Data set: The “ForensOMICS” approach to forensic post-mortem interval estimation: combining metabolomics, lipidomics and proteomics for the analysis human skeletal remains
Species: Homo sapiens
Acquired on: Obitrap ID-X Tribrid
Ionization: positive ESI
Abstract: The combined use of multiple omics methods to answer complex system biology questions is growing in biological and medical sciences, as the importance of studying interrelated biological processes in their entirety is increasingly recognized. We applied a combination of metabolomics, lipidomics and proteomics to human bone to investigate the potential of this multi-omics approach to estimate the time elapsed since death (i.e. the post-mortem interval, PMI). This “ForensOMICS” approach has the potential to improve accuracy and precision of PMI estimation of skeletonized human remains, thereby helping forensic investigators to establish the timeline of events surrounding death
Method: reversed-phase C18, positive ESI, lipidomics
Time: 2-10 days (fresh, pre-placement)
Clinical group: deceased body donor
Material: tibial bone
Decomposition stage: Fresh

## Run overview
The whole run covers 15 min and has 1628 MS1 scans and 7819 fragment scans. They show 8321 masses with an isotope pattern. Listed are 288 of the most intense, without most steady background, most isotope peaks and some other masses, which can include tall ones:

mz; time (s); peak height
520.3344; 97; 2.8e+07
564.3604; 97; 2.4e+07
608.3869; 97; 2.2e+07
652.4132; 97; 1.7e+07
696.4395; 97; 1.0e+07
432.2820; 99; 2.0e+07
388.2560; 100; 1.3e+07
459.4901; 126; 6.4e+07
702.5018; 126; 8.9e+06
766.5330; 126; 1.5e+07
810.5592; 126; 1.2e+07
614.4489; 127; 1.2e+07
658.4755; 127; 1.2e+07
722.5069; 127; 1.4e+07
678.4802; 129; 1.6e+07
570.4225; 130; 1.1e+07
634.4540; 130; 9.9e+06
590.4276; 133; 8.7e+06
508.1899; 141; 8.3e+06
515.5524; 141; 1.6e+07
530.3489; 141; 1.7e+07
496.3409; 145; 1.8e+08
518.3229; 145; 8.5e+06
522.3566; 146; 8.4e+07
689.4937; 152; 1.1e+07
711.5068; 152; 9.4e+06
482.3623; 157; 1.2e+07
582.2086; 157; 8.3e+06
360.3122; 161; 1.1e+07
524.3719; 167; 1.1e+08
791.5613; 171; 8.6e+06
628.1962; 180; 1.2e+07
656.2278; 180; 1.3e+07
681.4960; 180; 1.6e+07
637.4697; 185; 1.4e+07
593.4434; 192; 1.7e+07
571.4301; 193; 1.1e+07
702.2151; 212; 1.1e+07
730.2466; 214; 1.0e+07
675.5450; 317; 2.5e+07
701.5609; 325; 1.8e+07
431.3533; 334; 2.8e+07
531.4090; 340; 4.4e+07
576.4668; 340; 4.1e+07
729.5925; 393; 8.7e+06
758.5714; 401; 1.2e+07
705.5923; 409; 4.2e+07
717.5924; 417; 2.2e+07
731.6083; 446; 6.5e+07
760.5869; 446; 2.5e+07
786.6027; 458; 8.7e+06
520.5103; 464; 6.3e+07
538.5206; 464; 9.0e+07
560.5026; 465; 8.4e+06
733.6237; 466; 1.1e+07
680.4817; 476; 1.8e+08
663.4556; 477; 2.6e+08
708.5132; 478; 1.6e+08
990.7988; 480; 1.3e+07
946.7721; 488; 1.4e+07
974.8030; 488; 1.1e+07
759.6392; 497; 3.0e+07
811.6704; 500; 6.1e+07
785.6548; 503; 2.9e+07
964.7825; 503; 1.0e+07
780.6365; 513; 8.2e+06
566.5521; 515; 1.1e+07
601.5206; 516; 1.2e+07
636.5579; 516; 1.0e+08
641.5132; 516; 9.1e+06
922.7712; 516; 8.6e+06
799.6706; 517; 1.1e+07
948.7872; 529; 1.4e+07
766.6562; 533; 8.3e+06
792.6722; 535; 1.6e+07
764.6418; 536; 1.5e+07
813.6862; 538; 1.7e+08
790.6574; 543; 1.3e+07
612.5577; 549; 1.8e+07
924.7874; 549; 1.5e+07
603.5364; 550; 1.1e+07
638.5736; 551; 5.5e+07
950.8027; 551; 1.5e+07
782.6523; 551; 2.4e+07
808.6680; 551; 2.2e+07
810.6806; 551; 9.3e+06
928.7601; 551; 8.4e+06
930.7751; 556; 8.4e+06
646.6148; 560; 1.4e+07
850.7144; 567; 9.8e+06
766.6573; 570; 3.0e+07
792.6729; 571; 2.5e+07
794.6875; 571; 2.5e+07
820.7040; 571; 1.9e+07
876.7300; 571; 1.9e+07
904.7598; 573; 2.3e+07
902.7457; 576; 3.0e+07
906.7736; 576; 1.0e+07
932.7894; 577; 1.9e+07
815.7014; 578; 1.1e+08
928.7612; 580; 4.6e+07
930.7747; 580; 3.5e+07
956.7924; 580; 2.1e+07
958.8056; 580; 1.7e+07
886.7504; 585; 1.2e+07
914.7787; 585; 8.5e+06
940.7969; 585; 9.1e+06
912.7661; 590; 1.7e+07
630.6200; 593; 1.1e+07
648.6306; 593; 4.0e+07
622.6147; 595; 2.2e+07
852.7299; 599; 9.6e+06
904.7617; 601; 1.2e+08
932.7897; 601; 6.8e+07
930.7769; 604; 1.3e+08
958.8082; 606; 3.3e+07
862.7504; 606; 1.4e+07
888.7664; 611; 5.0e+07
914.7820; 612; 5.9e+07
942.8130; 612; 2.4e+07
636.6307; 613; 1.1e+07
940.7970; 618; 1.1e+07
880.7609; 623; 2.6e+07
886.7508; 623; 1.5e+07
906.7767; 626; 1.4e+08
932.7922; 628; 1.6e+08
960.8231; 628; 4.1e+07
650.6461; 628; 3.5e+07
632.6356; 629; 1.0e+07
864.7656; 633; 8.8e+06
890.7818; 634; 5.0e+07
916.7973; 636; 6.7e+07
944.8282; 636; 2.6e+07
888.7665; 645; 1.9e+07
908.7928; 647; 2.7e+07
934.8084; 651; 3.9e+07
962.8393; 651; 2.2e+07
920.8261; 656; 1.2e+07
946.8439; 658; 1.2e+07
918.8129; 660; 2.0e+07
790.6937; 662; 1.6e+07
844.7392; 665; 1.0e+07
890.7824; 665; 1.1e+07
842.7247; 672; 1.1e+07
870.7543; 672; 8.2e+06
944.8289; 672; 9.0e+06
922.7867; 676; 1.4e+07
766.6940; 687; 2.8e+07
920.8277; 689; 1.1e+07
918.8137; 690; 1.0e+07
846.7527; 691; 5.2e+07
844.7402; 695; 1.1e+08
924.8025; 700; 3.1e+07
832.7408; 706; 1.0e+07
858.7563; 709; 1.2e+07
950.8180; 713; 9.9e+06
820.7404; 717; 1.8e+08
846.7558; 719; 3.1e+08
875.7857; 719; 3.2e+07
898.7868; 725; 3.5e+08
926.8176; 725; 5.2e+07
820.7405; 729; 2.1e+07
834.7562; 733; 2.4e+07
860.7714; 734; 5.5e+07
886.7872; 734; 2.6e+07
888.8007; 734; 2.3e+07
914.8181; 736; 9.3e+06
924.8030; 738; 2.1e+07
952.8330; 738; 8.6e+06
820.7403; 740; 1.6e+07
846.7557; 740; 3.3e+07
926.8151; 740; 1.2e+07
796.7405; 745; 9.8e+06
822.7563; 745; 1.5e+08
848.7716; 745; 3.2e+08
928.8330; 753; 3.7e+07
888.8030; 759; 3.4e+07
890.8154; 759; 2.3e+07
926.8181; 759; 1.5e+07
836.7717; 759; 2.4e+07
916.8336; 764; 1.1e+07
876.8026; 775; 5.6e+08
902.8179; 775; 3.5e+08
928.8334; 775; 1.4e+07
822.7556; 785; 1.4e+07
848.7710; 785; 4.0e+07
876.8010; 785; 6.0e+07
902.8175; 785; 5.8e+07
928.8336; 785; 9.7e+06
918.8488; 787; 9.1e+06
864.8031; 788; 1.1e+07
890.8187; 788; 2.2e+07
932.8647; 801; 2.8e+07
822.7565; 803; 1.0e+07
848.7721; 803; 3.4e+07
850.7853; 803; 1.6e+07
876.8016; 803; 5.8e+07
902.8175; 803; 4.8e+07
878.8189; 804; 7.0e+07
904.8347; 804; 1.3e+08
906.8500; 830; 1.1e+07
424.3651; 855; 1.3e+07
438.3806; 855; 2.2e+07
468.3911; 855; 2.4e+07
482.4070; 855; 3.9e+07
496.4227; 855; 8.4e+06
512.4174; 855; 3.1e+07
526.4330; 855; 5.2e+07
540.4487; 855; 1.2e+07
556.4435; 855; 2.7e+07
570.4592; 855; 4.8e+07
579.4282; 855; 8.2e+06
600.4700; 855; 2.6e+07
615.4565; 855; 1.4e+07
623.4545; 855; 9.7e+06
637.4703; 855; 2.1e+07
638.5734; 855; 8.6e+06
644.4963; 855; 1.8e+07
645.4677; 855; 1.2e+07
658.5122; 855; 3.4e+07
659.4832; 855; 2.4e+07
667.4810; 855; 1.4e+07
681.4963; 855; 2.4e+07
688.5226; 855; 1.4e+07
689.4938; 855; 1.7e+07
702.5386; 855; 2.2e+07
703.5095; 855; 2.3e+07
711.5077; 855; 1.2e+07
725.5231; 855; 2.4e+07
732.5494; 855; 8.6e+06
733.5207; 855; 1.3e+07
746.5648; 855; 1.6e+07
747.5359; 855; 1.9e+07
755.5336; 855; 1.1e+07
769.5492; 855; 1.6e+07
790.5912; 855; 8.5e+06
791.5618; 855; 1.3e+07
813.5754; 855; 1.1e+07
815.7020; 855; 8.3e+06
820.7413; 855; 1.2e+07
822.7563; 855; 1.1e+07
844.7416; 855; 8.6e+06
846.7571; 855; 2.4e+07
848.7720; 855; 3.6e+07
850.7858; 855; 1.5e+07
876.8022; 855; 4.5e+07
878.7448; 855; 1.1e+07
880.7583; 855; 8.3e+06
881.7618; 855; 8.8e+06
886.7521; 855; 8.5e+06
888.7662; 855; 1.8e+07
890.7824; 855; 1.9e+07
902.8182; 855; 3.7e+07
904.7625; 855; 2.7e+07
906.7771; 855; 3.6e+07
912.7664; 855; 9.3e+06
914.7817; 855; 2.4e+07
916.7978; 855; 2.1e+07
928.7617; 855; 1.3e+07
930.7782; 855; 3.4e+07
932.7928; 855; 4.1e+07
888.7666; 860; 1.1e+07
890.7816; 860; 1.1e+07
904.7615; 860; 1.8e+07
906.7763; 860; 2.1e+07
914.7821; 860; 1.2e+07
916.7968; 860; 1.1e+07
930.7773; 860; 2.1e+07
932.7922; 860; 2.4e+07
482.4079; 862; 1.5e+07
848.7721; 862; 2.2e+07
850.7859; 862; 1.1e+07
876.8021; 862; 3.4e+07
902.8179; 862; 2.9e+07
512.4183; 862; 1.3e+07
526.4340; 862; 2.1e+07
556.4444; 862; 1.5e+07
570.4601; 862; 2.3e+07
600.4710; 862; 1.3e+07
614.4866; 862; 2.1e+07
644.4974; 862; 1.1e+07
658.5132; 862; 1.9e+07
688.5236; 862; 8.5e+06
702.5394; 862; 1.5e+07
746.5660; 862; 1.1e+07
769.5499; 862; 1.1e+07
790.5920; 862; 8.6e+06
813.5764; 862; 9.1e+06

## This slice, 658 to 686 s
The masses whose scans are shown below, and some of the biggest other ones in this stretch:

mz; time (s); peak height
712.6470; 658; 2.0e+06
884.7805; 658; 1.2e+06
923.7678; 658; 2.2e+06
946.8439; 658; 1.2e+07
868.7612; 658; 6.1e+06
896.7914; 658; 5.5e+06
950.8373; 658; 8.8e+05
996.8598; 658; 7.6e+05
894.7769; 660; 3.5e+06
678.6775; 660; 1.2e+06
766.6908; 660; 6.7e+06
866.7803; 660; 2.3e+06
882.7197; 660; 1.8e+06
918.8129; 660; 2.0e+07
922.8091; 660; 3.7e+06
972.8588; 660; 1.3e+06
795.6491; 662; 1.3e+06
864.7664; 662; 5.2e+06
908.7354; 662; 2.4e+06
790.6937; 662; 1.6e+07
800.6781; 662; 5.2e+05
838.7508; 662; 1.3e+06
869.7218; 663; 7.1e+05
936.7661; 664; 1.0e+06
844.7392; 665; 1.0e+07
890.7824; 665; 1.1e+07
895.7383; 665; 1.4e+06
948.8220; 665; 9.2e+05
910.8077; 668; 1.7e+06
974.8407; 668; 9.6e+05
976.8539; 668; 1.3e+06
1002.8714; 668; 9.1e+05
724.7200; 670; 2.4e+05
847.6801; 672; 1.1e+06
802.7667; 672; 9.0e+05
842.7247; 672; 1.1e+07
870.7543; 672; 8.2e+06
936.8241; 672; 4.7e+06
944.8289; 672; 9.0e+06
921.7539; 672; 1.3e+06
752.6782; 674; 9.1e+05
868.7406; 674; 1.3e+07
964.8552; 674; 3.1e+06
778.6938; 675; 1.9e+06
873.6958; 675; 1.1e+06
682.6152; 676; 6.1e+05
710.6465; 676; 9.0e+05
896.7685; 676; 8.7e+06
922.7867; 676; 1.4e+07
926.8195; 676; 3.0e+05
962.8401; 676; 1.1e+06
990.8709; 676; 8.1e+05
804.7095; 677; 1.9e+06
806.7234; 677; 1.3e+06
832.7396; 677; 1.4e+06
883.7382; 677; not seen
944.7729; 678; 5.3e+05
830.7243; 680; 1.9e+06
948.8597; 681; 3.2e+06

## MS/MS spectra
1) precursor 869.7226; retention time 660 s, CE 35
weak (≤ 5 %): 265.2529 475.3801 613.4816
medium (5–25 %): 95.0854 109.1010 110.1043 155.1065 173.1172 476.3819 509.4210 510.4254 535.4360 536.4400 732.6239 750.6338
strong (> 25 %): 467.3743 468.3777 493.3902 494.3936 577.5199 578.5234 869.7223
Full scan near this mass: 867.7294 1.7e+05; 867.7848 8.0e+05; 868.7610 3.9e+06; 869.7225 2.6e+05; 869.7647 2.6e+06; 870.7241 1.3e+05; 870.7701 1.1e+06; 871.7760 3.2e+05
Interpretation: Ion formula probably C53H98NaO7+. The spectrum may be mixed.
Peaks:
m/z 869.7223 C53H98NaO7+ (precursor)
m/z 613.4816 C37H66NaO5+
m/z 577.5199 C37H69O4+
m/z 535.4360 C33H59O5+
m/z 509.4210 C31H57O5+
m/z 493.3902 C30H53O5+
m/z 475.3801 C30H51O4+
m/z 467.3743 C28H51O5+
m/z 265.2529 C18H33O+
m/z 173.1172 C9H17O3+
m/z 155.1065 C9H15O2+
m/z 109.1010 C8H13+
m/z 95.0854 C7H11+

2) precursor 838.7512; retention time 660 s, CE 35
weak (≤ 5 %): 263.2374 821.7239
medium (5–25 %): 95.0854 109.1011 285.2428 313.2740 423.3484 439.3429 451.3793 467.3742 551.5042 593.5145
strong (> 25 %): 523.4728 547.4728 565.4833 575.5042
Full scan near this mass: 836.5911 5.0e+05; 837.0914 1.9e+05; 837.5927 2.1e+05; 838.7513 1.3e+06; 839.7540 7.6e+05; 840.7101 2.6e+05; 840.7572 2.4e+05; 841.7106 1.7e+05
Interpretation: The ion is C51H100NO7+. Estimated probability 0.95. Likely class: Glycerolipids.
Peaks:
m/z 821.7239 C51H97O7+ (loss of NH3)
m/z 593.5145 C37H69O5+
m/z 565.4833 C35H65O5+
m/z 551.5042 C35H67O4+
m/z 523.4728 C33H63O4+
m/z 467.3742 C28H51O5+
m/z 451.3793 C28H51O4+
m/z 439.3429 C26H47O5+
m/z 423.3484 C26H47O4+
m/z 313.2740 C19H37O3+
m/z 285.2428 C17H33O3+
m/z 263.2374 C18H31O+
m/z 109.1011 C8H13+
m/z 95.0854 C7H11+

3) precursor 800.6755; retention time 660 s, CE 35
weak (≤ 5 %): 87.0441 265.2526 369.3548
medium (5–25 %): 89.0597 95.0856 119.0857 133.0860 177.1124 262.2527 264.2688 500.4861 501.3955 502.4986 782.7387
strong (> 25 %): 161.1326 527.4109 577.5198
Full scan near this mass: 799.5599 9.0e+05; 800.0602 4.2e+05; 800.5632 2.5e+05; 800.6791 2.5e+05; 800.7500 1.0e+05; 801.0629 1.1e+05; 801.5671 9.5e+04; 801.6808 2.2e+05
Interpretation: The ion is C50H90NO6+. Estimated probability 0.97.
Peaks:
m/z 577.5198 C37H69O4+
m/z 527.4109 C34H55O4+
m/z 502.4986 C34H64NO+
m/z 501.3955 C32H53O4+
m/z 265.2526 C18H33O+
m/z 264.2688 C18H34N+
m/z 262.2527 C18H32N+
m/z 161.1326 C12H17+
m/z 119.0857 C9H11+
m/z 95.0856 C7H11+
m/z 87.0441 C4H7O2+

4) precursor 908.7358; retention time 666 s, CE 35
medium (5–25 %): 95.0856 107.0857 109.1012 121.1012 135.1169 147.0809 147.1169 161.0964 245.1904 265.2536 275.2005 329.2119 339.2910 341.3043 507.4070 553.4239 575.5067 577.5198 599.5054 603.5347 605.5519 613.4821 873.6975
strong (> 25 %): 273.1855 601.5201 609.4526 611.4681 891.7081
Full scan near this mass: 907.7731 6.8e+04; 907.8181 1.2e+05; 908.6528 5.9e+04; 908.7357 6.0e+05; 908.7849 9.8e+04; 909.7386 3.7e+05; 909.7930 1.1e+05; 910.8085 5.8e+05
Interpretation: Ion formula probably C57H98NO7+.
Peaks:
m/z 891.7081 C57H95O7+ (loss of NH3)
m/z 873.6975 C57H93O6+ (loss of H2O + NH3)
m/z 613.4821 C39H65O5+
m/z 611.4681 C39H63O5+
m/z 609.4526 C39H61O5+
m/z 605.5519 C39H73O4+
m/z 603.5347 C39H71O4+
m/z 601.5201 C39H69O4+
m/z 599.5054 C39H67O4+
m/z 577.5198 C37H69O4+
m/z 553.4239 C36H57O4+
m/z 341.3043 C21H41O3+
m/z 339.2910 C21H39O3+
m/z 329.2119 C21H29O3+
m/z 275.2005 C18H27O2+
m/z 273.1855 C18H25O2+
m/z 265.2536 C18H33O+
m/z 245.1904 C17H25O+
m/z 161.0964 C11H13O+
m/z 147.1169 C11H15+
m/z 147.0809 C10H11O+
m/z 135.1169 C10H15+
m/z 121.1012 C9H13+
m/z 109.1012 C8H13+
m/z 107.0857 C8H11+
m/z 95.0856 C7H11+

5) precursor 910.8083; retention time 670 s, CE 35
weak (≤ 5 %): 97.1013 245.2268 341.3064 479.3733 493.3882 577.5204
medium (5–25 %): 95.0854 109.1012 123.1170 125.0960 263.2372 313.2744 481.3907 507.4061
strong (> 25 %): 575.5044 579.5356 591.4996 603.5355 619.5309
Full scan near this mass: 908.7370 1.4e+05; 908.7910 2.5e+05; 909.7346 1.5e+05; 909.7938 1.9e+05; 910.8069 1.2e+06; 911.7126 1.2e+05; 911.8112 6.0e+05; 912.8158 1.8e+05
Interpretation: Ion formula probably C55H108NO8+.

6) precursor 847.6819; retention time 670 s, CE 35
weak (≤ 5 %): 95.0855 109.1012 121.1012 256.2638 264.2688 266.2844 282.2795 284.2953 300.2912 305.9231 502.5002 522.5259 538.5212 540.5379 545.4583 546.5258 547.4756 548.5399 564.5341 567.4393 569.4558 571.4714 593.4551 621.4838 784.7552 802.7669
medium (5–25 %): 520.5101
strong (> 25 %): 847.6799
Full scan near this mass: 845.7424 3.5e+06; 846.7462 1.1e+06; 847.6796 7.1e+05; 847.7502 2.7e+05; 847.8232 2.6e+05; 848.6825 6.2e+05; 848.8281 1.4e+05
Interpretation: The ion is C53H92NaO6+. This ion alone may not settle the call.

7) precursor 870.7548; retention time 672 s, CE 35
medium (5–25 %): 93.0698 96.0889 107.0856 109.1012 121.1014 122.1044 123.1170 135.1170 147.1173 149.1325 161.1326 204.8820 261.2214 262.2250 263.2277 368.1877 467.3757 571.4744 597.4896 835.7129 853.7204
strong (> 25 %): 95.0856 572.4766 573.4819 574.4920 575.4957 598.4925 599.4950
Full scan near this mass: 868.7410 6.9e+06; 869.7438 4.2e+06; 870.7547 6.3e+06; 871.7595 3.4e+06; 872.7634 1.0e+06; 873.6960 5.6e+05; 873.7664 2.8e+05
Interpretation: Ion formula probably C55H100NO6+.

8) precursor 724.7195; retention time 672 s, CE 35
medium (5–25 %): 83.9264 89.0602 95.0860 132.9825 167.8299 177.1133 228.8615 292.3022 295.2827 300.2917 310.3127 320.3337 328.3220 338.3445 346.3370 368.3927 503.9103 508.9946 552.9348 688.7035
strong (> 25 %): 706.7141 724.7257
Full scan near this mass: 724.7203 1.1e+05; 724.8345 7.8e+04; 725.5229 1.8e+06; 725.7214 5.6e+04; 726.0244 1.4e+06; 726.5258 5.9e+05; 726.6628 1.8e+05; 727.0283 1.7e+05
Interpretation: Ion formula probably C46H94NO4+. This scan alone may not settle the call.

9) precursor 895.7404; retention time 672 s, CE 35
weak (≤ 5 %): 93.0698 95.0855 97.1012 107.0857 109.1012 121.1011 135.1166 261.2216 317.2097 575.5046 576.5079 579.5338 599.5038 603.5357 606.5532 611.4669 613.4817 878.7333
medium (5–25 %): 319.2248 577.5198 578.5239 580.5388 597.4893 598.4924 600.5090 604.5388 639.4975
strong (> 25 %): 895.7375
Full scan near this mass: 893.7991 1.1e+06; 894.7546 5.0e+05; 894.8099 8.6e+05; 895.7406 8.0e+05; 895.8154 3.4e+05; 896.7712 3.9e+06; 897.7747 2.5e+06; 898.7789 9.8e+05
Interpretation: Ion formula probably C55H100NaO7+.
Peaks:
m/z 895.7375 C55H100NaO7+ (precursor)
m/z 878.7333 C55H99NaO6+•
m/z 639.4975 C39H68NaO5+
m/z 611.4669 C37H64NaO5+
m/z 603.5357 C39H71O4+
m/z 598.4924 C37H67NaO4+•
m/z 597.4893 C39H65O4+
m/z 577.5198 C37H69O4+
m/z 575.5046 C37H67O4+
m/z 319.2248 C18H32NaO3+
m/z 317.2097 C18H30NaO3+
m/z 261.2216 C18H29O+
m/z 135.1166 C10H15+
m/z 121.1011 C9H13+
m/z 109.1012 C8H13+
m/z 107.0857 C8H11+
m/z 97.1012 C7H13+
m/z 95.0855 C7H11+
m/z 93.0698 C7H9+

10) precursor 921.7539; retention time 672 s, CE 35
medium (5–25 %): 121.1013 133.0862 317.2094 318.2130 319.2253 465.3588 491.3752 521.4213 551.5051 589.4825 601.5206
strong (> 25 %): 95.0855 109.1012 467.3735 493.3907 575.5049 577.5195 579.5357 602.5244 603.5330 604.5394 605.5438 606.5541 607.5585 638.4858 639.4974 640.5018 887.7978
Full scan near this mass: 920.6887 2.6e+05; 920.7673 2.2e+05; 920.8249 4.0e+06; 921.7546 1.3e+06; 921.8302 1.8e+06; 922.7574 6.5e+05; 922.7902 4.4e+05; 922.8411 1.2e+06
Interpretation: Ion formula probably C57H102NaO7+. The spectrum may be mixed.
Peaks:
m/z 640.5018 C39H69NaO5+•
m/z 601.5206 C39H69O4+
m/z 579.5357 C37H71O4+
m/z 577.5195 C37H69O4+
m/z 575.5049 C37H67O4+
m/z 551.5051 C35H67O4+
m/z 521.4213 C32H57O5+
m/z 493.3907 C30H53O5+
m/z 491.3752 C30H51O5+
m/z 467.3735 C28H51O5+
m/z 465.3588 C28H49O5+
m/z 319.2253 C18H32NaO3+
m/z 317.2094 C18H30NaO3+
m/z 121.1013 C9H13+
m/z 109.1012 C8H13+
m/z 95.0855 C7H11+

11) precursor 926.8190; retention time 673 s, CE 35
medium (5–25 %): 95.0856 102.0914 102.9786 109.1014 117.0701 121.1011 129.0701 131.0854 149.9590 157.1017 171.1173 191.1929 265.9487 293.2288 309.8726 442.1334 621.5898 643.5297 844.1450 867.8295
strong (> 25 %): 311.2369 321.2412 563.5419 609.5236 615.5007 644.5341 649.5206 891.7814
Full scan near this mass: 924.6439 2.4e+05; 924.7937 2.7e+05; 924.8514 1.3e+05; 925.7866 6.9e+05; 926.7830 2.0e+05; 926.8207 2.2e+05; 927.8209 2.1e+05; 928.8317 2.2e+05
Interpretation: Ion formula probably C59H108NO6+.
Peaks:
m/z 891.7814 C59H103O5+ (loss of H2O + NH3)
m/z 643.5297 C41H71O5+
m/z 615.5007 C39H67O5+
m/z 609.5236 C41H69O3+
m/z 563.5419 C37H71O3+
m/z 311.2369 C22H31O+
m/z 171.1173 C13H15+
m/z 157.1017 C12H13+
m/z 131.0854 C10H11+
m/z 129.0701 C10H9+
m/z 121.1011 C9H13+
m/z 117.0701 C9H9+
m/z 109.1014 C8H13+
m/z 95.0856 C7H11+

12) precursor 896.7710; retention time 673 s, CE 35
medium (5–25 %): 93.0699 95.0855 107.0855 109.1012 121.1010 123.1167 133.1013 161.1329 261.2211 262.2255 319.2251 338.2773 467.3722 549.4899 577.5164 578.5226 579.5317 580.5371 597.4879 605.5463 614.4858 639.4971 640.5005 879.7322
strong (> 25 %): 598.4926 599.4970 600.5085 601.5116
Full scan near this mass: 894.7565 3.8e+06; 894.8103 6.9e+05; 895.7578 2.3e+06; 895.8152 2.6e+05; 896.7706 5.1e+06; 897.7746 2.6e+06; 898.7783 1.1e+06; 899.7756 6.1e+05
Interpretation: Ion formula probably C57H102NO6+.

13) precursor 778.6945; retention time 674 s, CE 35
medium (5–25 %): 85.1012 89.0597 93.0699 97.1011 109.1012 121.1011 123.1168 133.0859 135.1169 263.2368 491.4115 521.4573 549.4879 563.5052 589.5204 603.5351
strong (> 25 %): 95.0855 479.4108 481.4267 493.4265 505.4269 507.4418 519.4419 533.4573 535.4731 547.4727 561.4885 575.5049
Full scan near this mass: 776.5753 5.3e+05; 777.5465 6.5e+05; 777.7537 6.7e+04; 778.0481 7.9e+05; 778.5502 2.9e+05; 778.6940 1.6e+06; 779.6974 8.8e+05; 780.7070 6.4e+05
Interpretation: Level 3: TG 45:2 | C48H88O6 | [M+NH4]+.
Peaks:
m/z 603.5351 C39H71O4+ (loss of C9H21NO2)
m/z 589.5204 C38H69O4+ (loss of C10H23NO2)
m/z 575.5049 C37H67O4+
m/z 563.5052 C36H67O4+
m/z 561.4885 C36H65O4+
m/z 549.4879 C35H65O4+
m/z 547.4727 C35H63O4+
m/z 535.4731 C34H63O4+
m/z 533.4573 C34H61O4+
m/z 521.4573 C33H61O4+
m/z 519.4419 C33H59O4+
m/z 507.4418 C32H59O4+
m/z 505.4269 C32H57O4+
m/z 493.4265 C31H57O4+
m/z 491.4115 C31H55O4+
m/z 481.4267 C30H57O4+
m/z 479.4108 C30H55O4+
m/z 263.2368 C18H31O+
m/z 135.1169 C10H15+
m/z 123.1168 C9H15+
m/z 121.1011 C9H13+
m/z 109.1012 C8H13+
m/z 97.1011 C7H13+
m/z 95.0855 C7H11+
m/z 93.0699 C7H9+
m/z 85.1012 C6H13+

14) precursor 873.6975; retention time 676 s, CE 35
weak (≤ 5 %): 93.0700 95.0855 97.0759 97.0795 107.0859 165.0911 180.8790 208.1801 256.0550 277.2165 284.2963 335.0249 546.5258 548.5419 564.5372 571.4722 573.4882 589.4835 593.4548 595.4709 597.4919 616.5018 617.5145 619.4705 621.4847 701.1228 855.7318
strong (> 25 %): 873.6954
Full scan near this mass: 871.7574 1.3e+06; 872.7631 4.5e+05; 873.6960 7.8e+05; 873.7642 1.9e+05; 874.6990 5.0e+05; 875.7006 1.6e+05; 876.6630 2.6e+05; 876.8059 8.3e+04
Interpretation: Ion formula probably C55H94NaO6+.
Peaks:
m/z 873.6954 C55H94NaO6+ (precursor)
m/z 621.4847 C39H66NaO4+
m/z 617.5145 C39H69O5+
m/z 589.4835 C37H65O5+
m/z 573.4882 C37H65O4+
m/z 277.2165 C18H29O2+
m/z 165.0911 C10H13O2+
m/z 107.0859 C8H11+
m/z 95.0855 C7H11+
m/z 93.0700 C7H9+

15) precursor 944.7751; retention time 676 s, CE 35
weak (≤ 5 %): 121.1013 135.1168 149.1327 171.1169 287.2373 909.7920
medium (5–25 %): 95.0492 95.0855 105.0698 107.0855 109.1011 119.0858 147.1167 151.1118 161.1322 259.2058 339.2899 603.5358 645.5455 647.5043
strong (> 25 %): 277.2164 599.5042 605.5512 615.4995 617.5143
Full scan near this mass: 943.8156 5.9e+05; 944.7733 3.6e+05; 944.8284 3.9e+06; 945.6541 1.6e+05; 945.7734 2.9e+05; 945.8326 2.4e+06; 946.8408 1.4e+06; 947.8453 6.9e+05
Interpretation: Ion formula probably C61H102NO6+. The spectrum may be mixed.
Peaks:
m/z 647.5043 C43H67O4+
m/z 645.5455 C41H73O5+
m/z 617.5143 C39H69O5+
m/z 615.4995 C39H67O5+
m/z 605.5512 C39H73O4+
m/z 603.5358 C39H71O4+
m/z 599.5042 C39H67O4+
m/z 339.2899 C21H39O3+
m/z 287.2373 C20H31O+
m/z 277.2164 C18H29O2+
m/z 259.2058 C18H27O+
m/z 171.1169 C13H15+
m/z 161.1322 C12H17+
m/z 151.1118 C10H15O+
m/z 149.1327 C11H17+
m/z 147.1167 C11H15+
m/z 135.1168 C10H15+
m/z 121.1013 C9H13+
m/z 119.0858 C9H11+
m/z 109.1011 C8H13+
m/z 107.0855 C8H11+
m/z 105.0698 C8H9+
m/z 95.0855 C7H11+
m/z 95.0492 C6H7O+

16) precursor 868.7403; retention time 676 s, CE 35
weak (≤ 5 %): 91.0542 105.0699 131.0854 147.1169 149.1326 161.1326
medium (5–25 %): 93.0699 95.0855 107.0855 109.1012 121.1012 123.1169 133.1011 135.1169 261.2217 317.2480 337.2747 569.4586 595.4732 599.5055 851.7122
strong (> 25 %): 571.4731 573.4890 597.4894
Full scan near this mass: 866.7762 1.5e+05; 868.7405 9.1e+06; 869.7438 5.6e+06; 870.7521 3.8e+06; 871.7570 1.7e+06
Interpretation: triacylglycerol; TG 52:6; C55H94O6; [M+NH4]+.
Peaks:
m/z 851.7122 C55H95O6+ (loss of NH3)
m/z 599.5055 C39H67O4+
m/z 597.4894 C39H65O4+
m/z 595.4732 C39H63O4+
m/z 573.4890 C37H65O4+
m/z 571.4731 C37H63O4+
m/z 569.4586 C37H61O4+
m/z 337.2747 C21H37O3+
m/z 317.2480 C21H33O2+
m/z 261.2217 C18H29O+
m/z 161.1326 C12H17+
m/z 149.1326 C11H17+
m/z 147.1169 C11H15+
m/z 135.1169 C10H15+
m/z 131.0854 C10H11+
m/z 123.1169 C9H15+
m/z 121.1012 C9H13+
m/z 109.1012 C8H13+
m/z 107.0855 C8H11+
m/z 105.0699 C8H9+
m/z 95.0855 C7H11+
m/z 93.0699 C7H9+
m/z 91.0542 C7H7+

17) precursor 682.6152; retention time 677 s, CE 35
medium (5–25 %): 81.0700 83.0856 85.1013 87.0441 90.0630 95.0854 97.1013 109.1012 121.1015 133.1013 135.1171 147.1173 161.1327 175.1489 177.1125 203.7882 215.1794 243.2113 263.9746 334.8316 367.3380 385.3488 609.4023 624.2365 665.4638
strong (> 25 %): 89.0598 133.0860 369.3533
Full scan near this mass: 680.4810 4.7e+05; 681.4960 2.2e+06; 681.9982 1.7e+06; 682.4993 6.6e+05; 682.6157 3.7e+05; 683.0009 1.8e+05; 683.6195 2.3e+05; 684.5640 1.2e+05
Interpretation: Probably CE 18:2;O, C45H76O3, as [M+NH4]+. Estimated probability 0.85. The spectrum may be mixed.
Peaks:
m/z 369.3533 C27H45+
m/z 243.2113 C18H27+
m/z 215.1794 C16H23+
m/z 175.1489 C13H19+
m/z 161.1327 C12H17+
m/z 147.1173 C11H15+
m/z 135.1171 C10H15+
m/z 121.1015 C9H13+
m/z 109.1012 C8H13+
m/z 97.1013 C7H13+
m/z 95.0854 C7H11+
m/z 87.0441 C4H7O2+
m/z 85.1013 C6H13+
m/z 83.0856 C6H11+
m/z 81.0700 C6H9+

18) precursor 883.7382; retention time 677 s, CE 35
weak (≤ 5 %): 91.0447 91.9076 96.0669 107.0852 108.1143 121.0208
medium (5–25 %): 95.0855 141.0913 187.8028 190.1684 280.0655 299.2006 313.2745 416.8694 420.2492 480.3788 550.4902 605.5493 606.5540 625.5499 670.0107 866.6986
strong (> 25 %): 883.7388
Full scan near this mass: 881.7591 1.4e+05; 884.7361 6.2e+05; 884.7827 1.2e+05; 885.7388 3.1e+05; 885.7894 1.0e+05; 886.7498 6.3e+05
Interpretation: Ion formula probably C54H100NaO7+.
Peaks:
m/z 883.7388 C54H100NaO7+ (precursor)
m/z 420.2492 C22H37NaO6+•
m/z 313.2745 C19H37O3+
m/z 299.2006 C20H27O2+
m/z 141.0913 C8H13O2+
m/z 107.0852 C8H11+
m/z 95.0855 C7H11+

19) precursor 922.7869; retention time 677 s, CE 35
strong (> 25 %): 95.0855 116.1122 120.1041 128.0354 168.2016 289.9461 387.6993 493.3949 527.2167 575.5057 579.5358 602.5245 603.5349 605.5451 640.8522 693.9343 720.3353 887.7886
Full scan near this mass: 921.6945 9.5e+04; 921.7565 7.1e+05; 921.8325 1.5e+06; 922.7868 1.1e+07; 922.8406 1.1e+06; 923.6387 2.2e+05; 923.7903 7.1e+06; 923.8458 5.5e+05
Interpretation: Ion formula probably C59H104NO6+.

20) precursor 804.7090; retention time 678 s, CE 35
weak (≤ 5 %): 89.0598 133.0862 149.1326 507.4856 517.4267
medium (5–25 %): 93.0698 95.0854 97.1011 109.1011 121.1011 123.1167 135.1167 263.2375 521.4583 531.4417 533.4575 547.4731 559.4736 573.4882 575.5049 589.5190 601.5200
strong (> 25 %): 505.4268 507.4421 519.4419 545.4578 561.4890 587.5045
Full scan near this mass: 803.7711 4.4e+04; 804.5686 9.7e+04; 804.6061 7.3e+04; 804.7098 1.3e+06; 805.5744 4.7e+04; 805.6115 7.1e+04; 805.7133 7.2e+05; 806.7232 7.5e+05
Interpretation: Level 3: TG 47:3 | C50H90O6 | [M+NH4]+.
Peaks:
m/z 601.5200 C39H69O4+
m/z 589.5190 C38H69O4+
m/z 587.5045 C38H67O4+
m/z 575.5049 C37H67O4+
m/z 573.4882 C37H65O4+
m/z 561.4890 C36H65O4+
m/z 559.4736 C36H63O4+
m/z 547.4731 C35H63O4+
m/z 545.4578 C35H61O4+
m/z 533.4575 C34H61O4+
m/z 531.4417 C34H59O4+
m/z 521.4583 C33H61O4+
m/z 519.4419 C33H59O4+
m/z 517.4267 C33H57O4+
m/z 507.4421 C32H59O4+
m/z 505.4268 C32H57O4+
m/z 263.2375 C18H31O+
m/z 149.1326 C11H17+
m/z 135.1167 C10H15+
m/z 123.1167 C9H15+
m/z 121.1011 C9H13+
m/z 109.1011 C8H13+
m/z 97.1011 C7H13+
m/z 95.0854 C7H11+
m/z 93.0698 C7H9+

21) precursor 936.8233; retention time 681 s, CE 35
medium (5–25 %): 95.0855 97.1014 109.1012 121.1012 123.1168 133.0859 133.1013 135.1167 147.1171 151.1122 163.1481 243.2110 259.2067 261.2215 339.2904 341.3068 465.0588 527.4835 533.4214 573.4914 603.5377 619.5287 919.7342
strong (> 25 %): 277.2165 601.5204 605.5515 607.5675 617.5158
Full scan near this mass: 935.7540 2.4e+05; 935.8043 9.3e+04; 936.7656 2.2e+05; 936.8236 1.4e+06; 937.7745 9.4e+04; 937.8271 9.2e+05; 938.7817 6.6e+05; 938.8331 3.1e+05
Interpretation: Ion formula probably C57H110NO8+. Estimated probability 0.84. Likely class: Glycerolipids.
Peaks:
m/z 619.5287 C39H71O5+
m/z 607.5675 C39H75O4+
m/z 605.5515 C39H73O4+
m/z 341.3068 C24H39N+•
m/z 339.2904 C21H39O3+
m/z 277.2165 C18H29O2+
m/z 261.2215 C18H29O+
m/z 259.2067 C18H27O+
m/z 243.2110 C18H27+
m/z 163.1481 C12H19+
m/z 151.1122 C10H15O+
m/z 147.1171 C11H15+
m/z 135.1167 C10H15+
m/z 123.1168 C9H15+
m/z 121.1012 C9H13+
m/z 109.1012 C8H13+
m/z 97.1014 C7H13+
m/z 95.0855 C7H11+

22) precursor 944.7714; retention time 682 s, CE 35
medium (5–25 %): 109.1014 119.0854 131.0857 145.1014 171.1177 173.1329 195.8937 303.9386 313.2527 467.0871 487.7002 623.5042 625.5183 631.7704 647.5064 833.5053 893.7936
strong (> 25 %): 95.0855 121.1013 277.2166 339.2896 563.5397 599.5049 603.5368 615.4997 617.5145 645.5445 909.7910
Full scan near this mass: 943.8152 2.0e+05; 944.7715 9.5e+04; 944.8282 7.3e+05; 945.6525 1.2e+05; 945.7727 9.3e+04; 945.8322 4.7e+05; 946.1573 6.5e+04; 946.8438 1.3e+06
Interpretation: Ion formula probably C61H102NO6+.
Peaks:
m/z 647.5064 C43H67O4+
m/z 645.5445 C41H73O5+
m/z 625.5183 C41H69O4+
m/z 623.5042 C41H67O4+
m/z 617.5145 C39H69O5+
m/z 615.4997 C39H67O5+
m/z 603.5368 C39H71O4+
m/z 599.5049 C39H67O4+
m/z 563.5397 C37H71O3+
m/z 339.2896 C21H39O3+
m/z 313.2527 C22H33O+
m/z 277.2166 C18H29O2+
m/z 173.1329 C13H17+
m/z 171.1177 C13H15+
m/z 145.1014 C11H13+
m/z 131.0857 C10H11+
m/z 121.1013 C9H13+
m/z 119.0854 C9H11+
m/z 109.1014 C8H13+
m/z 95.0855 C7H11+

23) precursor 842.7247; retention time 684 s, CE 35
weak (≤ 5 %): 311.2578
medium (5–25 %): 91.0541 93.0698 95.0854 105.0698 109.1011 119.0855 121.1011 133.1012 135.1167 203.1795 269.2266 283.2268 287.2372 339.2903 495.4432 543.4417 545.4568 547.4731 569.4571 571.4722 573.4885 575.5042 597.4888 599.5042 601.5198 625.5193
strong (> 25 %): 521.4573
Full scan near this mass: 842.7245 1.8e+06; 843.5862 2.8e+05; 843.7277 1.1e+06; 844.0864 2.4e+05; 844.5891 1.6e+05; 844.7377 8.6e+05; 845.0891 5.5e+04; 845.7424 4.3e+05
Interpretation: Level 3: TG 50:5 | C53H92O6 | [M+NH4]+. Only the total of carbons and double bonds is known.
Peaks:
m/z 625.5193 C41H69O4+
m/z 601.5198 C39H69O4+
m/z 599.5042 C39H67O4+
m/z 597.4888 C39H65O4+
m/z 575.5042 C37H67O4+
m/z 573.4885 C37H65O4+
m/z 571.4722 C37H63O4+
m/z 569.4571 C37H61O4+
m/z 547.4731 C35H63O4+
m/z 545.4568 C35H61O4+
m/z 543.4417 C35H59O4+
m/z 521.4573 C33H61O4+
m/z 339.2903 C21H39O3+
m/z 311.2578 C19H35O3+
m/z 287.2372 C20H31O+
m/z 283.2268 C17H31O3+
m/z 269.2266 C20H29+
m/z 203.1795 C15H23+
m/z 135.1167 C10H15+
m/z 121.1011 C9H13+
m/z 119.0855 C9H11+
m/z 109.1011 C8H13+
m/z 105.0698 C8H9+
m/z 95.0854 C7H11+
m/z 93.0698 C7H9+
m/z 91.0541 C7H7+

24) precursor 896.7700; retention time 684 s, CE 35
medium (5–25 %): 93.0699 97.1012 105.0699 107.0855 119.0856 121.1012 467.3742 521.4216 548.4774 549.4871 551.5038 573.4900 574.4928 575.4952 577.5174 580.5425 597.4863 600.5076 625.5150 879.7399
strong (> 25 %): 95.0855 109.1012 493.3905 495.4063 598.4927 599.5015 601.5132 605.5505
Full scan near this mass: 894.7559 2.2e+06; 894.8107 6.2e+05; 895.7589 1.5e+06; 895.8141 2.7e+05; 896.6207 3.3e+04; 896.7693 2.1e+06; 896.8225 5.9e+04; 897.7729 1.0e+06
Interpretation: triacylglycerol; TG 54:6; C57H98O6; [M+NH4]+. Sum composition; the individual chains are not resolved.
Peaks:
m/z 605.5505 C39H73O4+
m/z 599.5015 C39H67O4+
m/z 597.4863 C39H65O4+
m/z 577.5174 C37H69O4+
m/z 573.4900 C37H65O4+
m/z 551.5038 C35H67O4+
m/z 549.4871 C35H65O4+
m/z 521.4216 C32H57O5+
m/z 495.4063 C30H55O5+
m/z 493.3905 C30H53O5+
m/z 467.3742 C28H51O5+
m/z 121.1012 C9H13+
m/z 119.0856 C9H11+
m/z 109.1012 C8H13+
m/z 107.0855 C8H11+
m/z 105.0699 C8H9+
m/z 97.1012 C7H13+
m/z 95.0855 C7H11+
m/z 93.0699 C7H9+

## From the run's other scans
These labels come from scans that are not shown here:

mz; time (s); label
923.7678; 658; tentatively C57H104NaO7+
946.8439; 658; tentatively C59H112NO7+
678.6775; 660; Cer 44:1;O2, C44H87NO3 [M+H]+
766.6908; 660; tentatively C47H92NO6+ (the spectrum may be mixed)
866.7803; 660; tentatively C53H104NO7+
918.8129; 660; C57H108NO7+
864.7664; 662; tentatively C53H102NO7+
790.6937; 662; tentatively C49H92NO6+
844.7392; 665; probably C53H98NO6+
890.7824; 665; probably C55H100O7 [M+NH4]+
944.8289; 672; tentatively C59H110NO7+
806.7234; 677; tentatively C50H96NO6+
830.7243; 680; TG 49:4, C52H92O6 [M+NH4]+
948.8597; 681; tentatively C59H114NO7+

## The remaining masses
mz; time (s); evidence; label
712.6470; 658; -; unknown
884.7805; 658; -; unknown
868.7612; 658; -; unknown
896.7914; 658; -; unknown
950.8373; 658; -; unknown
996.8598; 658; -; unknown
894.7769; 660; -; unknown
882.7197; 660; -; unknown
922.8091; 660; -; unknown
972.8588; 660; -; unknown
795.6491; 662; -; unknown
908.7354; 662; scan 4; tentatively C57H98NO7+
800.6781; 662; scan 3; C50H90NO6+
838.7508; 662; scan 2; C51H100NO7+
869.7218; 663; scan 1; tentatively C53H98NaO7+ (the spectrum may be mixed)
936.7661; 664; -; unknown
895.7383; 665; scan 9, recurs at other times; tentatively C55H100NaO7+ (perhaps background, or a peak's tail)
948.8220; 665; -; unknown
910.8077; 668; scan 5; tentatively C55H108NO8+
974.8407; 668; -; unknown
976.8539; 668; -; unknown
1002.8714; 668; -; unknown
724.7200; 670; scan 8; tentatively C46H94NO4+
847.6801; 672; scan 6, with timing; probably [M+Na]+ of the molecule that gives 842.7247 (TG 50:5)
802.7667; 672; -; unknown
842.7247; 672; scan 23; TG 50:5, C53H92O6 [M+NH4]+
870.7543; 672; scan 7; tentatively C55H100NO6+
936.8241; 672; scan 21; tentatively C57H110NO8+
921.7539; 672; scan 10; tentatively C57H102NaO7+ (the spectrum may be mixed)
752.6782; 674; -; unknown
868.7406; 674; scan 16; TG 52:6, C55H94O6 [M+NH4]+
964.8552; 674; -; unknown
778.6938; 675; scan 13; TG 45:2, C48H88O6 [M+NH4]+
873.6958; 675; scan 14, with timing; probably [M+Na]+ of the molecule that gives 868.7406 (TG 52:6)
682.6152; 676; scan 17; likely CE 18:2;O, C45H76O3 [M+NH4]+ (the spectrum may be mixed)
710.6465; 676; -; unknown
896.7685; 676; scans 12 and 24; TG 54:6, C57H98O6 [M+NH4]+
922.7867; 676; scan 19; tentatively C59H104NO6+
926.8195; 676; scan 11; tentatively C59H108NO6+
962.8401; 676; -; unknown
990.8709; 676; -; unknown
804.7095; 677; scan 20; TG 47:3, C50H90O6 [M+NH4]+
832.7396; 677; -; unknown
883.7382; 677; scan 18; tentatively C54H100NaO7+ (not in the survey scan, so doubtful)
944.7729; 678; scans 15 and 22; tentatively C61H102NO6+ (the spectrum may be mixed)

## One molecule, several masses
- At 672 s, 2 masses probably come from one molecule, TG 50:5 (C53H92O6): 842.7247 [M+NH4]+ and 847.6801 [M+Na]+.
- At 674 s, 2 masses probably come from one molecule, TG 52:6 (C55H94O6): 868.7406 [M+NH4]+ and 873.6958 [M+Na]+.